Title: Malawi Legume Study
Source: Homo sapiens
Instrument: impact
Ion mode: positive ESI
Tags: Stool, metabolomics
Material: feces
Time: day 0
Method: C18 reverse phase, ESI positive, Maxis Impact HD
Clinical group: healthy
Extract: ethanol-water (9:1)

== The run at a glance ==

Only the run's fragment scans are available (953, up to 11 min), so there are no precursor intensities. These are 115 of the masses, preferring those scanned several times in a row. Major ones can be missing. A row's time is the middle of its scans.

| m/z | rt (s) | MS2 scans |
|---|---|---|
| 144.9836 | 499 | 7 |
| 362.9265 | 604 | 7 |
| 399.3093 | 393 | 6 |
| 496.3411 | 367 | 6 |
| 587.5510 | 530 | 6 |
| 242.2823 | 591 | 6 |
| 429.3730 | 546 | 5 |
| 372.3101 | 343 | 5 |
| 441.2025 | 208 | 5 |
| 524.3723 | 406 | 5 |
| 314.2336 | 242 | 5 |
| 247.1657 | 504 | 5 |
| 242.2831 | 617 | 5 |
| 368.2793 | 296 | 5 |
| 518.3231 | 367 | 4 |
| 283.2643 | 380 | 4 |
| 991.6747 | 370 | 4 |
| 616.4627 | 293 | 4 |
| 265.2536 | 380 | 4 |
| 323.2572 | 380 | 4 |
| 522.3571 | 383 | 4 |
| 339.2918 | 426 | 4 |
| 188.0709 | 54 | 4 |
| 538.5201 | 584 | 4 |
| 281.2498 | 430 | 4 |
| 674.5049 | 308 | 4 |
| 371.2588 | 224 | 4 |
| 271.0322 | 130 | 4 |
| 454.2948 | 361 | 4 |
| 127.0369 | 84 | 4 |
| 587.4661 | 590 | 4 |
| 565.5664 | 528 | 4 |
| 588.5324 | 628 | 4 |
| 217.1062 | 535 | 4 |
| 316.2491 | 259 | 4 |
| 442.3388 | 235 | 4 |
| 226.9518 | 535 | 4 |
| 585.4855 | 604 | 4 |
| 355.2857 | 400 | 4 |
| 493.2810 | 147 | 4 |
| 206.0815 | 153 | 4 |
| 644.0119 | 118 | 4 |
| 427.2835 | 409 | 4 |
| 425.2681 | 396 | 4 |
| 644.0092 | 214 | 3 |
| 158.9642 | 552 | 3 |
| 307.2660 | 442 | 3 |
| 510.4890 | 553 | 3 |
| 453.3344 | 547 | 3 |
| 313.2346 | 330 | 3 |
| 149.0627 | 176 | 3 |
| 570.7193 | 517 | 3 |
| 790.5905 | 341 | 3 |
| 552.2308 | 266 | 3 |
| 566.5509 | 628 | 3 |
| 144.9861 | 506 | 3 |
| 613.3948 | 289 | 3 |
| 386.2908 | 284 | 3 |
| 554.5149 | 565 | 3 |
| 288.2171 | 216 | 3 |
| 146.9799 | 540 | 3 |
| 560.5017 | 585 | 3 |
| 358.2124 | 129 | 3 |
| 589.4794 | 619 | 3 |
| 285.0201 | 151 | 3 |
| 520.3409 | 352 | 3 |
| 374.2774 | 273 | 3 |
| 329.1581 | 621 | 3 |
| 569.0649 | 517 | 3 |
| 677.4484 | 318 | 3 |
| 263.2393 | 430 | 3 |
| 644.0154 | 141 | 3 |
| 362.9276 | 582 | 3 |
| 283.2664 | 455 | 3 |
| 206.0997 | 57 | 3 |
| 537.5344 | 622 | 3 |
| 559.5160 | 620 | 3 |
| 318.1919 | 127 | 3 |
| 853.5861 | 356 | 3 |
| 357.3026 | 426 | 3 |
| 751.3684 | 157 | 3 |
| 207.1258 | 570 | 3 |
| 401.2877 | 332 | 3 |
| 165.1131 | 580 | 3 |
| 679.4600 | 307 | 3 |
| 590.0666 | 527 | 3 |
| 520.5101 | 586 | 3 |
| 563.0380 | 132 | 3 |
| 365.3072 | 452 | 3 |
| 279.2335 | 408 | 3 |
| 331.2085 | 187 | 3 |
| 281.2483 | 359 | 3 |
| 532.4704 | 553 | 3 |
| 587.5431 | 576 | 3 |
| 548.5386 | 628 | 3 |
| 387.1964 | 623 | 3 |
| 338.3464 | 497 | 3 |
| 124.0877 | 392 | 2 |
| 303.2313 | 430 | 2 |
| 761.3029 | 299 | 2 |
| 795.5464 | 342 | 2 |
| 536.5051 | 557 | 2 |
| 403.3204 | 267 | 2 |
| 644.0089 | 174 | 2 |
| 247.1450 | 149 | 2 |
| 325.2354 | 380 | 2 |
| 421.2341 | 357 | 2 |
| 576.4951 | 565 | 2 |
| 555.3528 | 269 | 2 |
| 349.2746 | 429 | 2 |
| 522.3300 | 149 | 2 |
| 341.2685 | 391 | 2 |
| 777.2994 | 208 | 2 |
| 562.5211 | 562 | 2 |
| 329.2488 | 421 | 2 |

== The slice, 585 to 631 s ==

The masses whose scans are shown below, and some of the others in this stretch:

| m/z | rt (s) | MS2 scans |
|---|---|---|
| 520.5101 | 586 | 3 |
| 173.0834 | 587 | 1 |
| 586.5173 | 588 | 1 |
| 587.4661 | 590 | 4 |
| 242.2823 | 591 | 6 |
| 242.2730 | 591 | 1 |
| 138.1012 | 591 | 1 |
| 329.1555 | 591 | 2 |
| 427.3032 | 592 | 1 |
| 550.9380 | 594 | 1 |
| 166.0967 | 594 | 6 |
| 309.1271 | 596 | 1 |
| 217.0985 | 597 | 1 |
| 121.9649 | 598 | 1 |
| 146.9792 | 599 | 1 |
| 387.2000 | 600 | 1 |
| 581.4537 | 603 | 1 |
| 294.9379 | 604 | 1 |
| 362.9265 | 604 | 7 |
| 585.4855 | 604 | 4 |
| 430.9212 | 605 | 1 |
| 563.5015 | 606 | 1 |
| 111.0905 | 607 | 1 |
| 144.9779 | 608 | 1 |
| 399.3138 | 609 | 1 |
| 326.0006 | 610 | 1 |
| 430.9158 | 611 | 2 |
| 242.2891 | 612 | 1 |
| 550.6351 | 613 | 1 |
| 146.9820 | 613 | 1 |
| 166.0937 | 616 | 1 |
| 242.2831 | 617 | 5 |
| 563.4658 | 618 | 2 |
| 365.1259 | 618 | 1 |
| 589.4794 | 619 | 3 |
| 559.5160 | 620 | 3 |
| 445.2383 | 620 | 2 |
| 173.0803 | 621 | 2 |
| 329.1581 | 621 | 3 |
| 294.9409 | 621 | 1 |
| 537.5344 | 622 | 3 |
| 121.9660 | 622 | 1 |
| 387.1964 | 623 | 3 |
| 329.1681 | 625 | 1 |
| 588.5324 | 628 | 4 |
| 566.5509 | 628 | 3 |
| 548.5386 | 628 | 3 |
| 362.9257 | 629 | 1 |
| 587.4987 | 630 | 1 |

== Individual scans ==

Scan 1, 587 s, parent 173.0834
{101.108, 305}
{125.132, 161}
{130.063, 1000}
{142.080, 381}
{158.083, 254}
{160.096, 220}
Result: Unknown.

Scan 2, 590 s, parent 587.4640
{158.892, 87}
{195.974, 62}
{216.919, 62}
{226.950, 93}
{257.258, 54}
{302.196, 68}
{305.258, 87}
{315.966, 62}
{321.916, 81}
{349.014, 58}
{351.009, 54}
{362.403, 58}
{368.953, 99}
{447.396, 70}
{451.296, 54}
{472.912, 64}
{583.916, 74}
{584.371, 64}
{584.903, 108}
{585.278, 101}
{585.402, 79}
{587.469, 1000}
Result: Best ion formula, uncertain: C37H63O5+. This scan alone may not settle the call.

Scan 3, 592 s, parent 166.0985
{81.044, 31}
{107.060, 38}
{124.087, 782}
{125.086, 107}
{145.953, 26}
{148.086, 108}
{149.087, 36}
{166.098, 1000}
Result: Candidate ion formulas, none certain: C8H12N3O+, score 0.61. If right, neutral C8H11N3O, [M+H]+. Under C8H12N3O+: fragments: 148.086 C8H10N3+, 124.087 C6H10N3+, 107.060 C6H7N2+.

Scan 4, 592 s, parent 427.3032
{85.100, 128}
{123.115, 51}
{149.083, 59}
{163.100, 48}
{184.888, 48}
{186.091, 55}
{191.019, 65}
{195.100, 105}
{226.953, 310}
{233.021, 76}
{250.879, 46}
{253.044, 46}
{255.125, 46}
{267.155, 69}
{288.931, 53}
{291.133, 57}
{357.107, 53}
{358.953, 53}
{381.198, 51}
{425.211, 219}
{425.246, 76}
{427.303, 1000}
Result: Fragments with one fitting formula: 85.100 C6H13+.

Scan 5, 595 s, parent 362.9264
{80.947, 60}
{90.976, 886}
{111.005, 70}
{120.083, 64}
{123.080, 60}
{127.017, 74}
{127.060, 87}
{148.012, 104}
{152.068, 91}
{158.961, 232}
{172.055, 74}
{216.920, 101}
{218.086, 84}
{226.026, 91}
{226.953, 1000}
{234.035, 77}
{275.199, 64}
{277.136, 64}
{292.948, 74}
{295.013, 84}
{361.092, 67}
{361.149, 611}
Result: Likely salt cluster ion. This scan alone may not settle the call.

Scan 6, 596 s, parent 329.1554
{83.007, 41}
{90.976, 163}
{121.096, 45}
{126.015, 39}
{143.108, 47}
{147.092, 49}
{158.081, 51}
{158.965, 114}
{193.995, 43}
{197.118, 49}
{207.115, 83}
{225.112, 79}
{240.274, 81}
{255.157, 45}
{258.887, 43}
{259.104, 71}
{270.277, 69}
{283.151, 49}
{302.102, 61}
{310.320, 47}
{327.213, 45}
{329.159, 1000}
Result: Neutral losses: CH2O2 to 283.151. Fragments with one fitting formula: 143.108 C8H15O2+, 121.096 C4H13N2O2+.

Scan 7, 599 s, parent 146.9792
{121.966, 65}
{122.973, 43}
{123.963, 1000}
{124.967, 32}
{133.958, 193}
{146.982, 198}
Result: Likely inorganic or metal-containing ion.

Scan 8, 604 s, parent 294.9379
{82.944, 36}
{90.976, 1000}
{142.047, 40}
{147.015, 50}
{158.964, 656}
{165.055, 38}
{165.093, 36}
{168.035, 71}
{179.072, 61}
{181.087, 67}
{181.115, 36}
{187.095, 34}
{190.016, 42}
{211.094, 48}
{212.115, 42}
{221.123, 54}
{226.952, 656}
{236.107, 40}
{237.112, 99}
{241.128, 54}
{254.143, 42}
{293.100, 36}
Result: Likely salt cluster ion.

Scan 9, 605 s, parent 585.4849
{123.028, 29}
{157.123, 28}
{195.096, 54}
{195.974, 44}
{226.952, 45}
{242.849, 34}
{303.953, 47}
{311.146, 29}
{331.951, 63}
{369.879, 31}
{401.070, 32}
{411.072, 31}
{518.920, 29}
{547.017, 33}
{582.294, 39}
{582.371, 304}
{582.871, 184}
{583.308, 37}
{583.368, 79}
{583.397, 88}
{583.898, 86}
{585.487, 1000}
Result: Best ion formula, uncertain: C36H66NaO4+. This scan alone may not settle the call.

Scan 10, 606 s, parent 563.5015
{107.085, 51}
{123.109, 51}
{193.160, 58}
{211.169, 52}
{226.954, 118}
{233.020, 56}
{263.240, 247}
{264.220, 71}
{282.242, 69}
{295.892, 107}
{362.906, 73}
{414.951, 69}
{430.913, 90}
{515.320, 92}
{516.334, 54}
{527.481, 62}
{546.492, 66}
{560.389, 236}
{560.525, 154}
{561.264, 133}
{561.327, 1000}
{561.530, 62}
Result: Composition C36H67O4+; not identified further. This scan alone may not settle the call. Much of the strong signal is not assigned to this ion.

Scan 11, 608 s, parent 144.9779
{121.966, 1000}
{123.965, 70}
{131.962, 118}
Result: Likely inorganic or metal-containing ion.

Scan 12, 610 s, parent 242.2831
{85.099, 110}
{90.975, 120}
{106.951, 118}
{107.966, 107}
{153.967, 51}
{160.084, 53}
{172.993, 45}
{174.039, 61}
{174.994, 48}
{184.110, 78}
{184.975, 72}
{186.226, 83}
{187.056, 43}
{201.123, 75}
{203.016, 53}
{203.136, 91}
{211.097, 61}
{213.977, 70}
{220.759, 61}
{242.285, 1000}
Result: Composition C16H36N+; not identified further. This scan alone may not settle the call.

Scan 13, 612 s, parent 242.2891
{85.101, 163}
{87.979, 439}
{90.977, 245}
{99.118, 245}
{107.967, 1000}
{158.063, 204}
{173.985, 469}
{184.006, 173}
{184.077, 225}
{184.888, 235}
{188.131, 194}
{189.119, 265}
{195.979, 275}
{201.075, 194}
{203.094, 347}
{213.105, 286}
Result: No confident match or formula.

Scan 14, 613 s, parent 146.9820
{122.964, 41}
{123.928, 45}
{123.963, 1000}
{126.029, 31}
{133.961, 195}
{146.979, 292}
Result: Likely inorganic or metal-containing ion.

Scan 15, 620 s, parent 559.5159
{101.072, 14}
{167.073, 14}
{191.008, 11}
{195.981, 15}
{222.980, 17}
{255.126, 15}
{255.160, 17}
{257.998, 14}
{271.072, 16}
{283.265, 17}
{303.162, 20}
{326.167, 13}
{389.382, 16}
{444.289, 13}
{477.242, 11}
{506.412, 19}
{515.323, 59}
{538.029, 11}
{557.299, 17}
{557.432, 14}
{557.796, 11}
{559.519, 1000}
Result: Best ion formula, uncertain: C34H68N2NaO2+. Another ion of the same compound would help confirm this.

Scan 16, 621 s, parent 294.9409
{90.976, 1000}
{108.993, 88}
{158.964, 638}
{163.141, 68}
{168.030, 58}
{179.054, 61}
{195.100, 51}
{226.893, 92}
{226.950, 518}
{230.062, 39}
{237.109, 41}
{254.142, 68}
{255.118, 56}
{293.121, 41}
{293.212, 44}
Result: Likely salt cluster ion.

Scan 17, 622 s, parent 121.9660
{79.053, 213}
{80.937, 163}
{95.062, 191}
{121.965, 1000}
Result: Likely inorganic or metal-containing ion. This scan alone may not settle the call.

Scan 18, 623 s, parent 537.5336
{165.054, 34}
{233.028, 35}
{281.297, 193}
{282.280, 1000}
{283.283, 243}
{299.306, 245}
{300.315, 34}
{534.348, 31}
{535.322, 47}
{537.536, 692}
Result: [M+H]+ of C34H68N2O2; a weak lead is N-[2-(hexadecanoylamino)ethyl]hexadecanamide, CCCCCCCCCCCCCCCC(=O)NCCNC(=O)CCCCCCCCCCCCCCC or something close to it. Class: Fatty Acyls. This scan alone may not settle the call.
Fragment ions:
- 281.297: C18H37N2+
- 282.280: C18H36NO+
- 299.306: C18H39N2O+
- 537.536: C34H69N2O2+ (precursor)

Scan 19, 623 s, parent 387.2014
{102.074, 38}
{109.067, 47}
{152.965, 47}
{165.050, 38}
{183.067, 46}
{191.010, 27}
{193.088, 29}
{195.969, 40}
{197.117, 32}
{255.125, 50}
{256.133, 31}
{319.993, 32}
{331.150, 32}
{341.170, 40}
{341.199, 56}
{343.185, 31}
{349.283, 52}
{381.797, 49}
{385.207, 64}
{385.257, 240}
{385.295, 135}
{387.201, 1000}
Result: Best ion formula, uncertain: C20H27N4O4+. This scan alone may not settle the call.

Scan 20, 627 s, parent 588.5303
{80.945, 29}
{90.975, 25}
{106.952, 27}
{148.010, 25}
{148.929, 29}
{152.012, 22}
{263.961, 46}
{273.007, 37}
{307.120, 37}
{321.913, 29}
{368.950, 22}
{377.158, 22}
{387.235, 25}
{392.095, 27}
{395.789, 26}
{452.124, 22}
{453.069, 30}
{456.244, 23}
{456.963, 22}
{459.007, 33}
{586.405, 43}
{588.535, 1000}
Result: Best ion formula, uncertain: C38H70NO3+. This scan alone may not settle the call.

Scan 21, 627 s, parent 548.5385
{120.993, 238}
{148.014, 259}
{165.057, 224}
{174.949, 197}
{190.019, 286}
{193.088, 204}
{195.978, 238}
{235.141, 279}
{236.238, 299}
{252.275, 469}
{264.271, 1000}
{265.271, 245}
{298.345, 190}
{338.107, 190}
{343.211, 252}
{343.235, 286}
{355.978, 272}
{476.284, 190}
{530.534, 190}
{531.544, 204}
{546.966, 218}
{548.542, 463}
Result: Composition C36H70NO2+; not identified further. This scan alone may not settle the call. Much of the strong signal is not assigned to this ion.

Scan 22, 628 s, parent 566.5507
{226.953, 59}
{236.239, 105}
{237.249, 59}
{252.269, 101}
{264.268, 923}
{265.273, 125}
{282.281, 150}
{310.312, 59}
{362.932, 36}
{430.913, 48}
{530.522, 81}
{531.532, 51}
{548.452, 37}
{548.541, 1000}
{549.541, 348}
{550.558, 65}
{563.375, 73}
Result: [M+H]+ of Cer 18:1;O2/18:0, C36H71NO3 (rule-based lipid annotation). Double-bond positions are not determined.
Fragment ions:
- 236.239: C16H30N+
- 252.269: C17H34N+
- 264.268: C18H34N+
- 282.281: C18H36NO+
- 310.312: C20H40NO+
- 548.541: C36H70NO2+

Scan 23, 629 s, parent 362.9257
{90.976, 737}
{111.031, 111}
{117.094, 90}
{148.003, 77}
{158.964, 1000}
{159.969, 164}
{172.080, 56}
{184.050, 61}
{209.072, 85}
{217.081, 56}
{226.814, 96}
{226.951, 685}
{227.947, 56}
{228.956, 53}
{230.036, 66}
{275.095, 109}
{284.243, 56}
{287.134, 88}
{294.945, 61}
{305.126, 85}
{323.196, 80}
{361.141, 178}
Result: Likely salt cluster ion.

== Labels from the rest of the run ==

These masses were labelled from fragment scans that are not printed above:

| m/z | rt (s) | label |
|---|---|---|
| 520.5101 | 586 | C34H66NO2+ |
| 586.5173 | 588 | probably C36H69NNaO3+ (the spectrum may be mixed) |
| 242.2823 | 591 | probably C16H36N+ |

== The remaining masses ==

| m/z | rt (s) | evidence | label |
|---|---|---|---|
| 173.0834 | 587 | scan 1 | unassigned |
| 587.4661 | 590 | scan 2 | tentatively C37H63O5+ |
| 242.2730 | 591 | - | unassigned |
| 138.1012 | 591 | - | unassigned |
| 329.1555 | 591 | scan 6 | unassigned |
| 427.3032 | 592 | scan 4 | unassigned |
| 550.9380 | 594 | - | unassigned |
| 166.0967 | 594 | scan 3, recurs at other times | unassigned (perhaps background, or a peak's tail) |
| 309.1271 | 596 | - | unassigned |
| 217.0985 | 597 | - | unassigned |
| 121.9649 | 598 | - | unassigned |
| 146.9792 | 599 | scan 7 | probably an inorganic or metal-containing ion |
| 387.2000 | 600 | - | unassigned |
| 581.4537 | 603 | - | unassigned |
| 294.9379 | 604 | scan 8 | probably a salt cluster ion |
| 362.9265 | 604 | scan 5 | probably a salt cluster ion |
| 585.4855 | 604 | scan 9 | tentatively C36H66NaO4+ |
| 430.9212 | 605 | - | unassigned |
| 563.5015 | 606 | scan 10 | probably C36H67O4+ (the spectrum may be mixed) |
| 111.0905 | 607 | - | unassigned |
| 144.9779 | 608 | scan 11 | probably an inorganic or metal-containing ion |
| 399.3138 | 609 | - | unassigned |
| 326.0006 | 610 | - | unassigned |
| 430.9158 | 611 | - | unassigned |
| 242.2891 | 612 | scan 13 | unassigned |
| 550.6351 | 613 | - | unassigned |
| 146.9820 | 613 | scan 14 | probably an inorganic or metal-containing ion |
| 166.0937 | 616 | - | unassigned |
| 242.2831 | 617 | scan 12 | probably C16H36N+ |
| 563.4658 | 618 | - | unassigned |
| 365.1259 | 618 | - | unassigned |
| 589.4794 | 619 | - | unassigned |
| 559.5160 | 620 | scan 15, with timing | probably [M+Na]+ of the molecule that gives 537.5344 (tentatively N-[2-(hexadecanoylamino)ethyl]hexadecanamide or an isomer), usually a lab contaminant |
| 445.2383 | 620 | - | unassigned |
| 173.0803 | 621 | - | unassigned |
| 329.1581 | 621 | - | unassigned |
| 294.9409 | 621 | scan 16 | probably a salt cluster ion |
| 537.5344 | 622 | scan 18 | tentatively N-[2-(hexadecanoylamino)ethyl]hexadecanamide or an isomer, C34H68N2O2 [M+H]+, usually a lab contaminant |
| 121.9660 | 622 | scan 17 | probably an inorganic or metal-containing ion |
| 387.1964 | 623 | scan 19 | tentatively C20H27N4O4+ |
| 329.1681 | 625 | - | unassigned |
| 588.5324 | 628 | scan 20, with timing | tentatively C38H70NO3+, though it may just be [M+Na]+ of the molecule that gives 566.5509 (Cer 18:1;O2/18:0) |
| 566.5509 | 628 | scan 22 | Cer 18:1;O2/18:0, C36H71NO3 [M+H]+ |
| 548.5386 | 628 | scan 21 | probably C36H70NO2+ (the spectrum may be mixed) |
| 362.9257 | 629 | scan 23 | probably a salt cluster ion |
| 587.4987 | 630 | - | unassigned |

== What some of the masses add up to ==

- At 622 s, 2 masses probably come from one molecule, tentatively N-[2-(hexadecanoylamino)ethyl]hexadecanamide or an isomer (C34H68N2O2), usually a lab contaminant: 537.5344 [M+H]+ and 559.5160 [M+Na]+.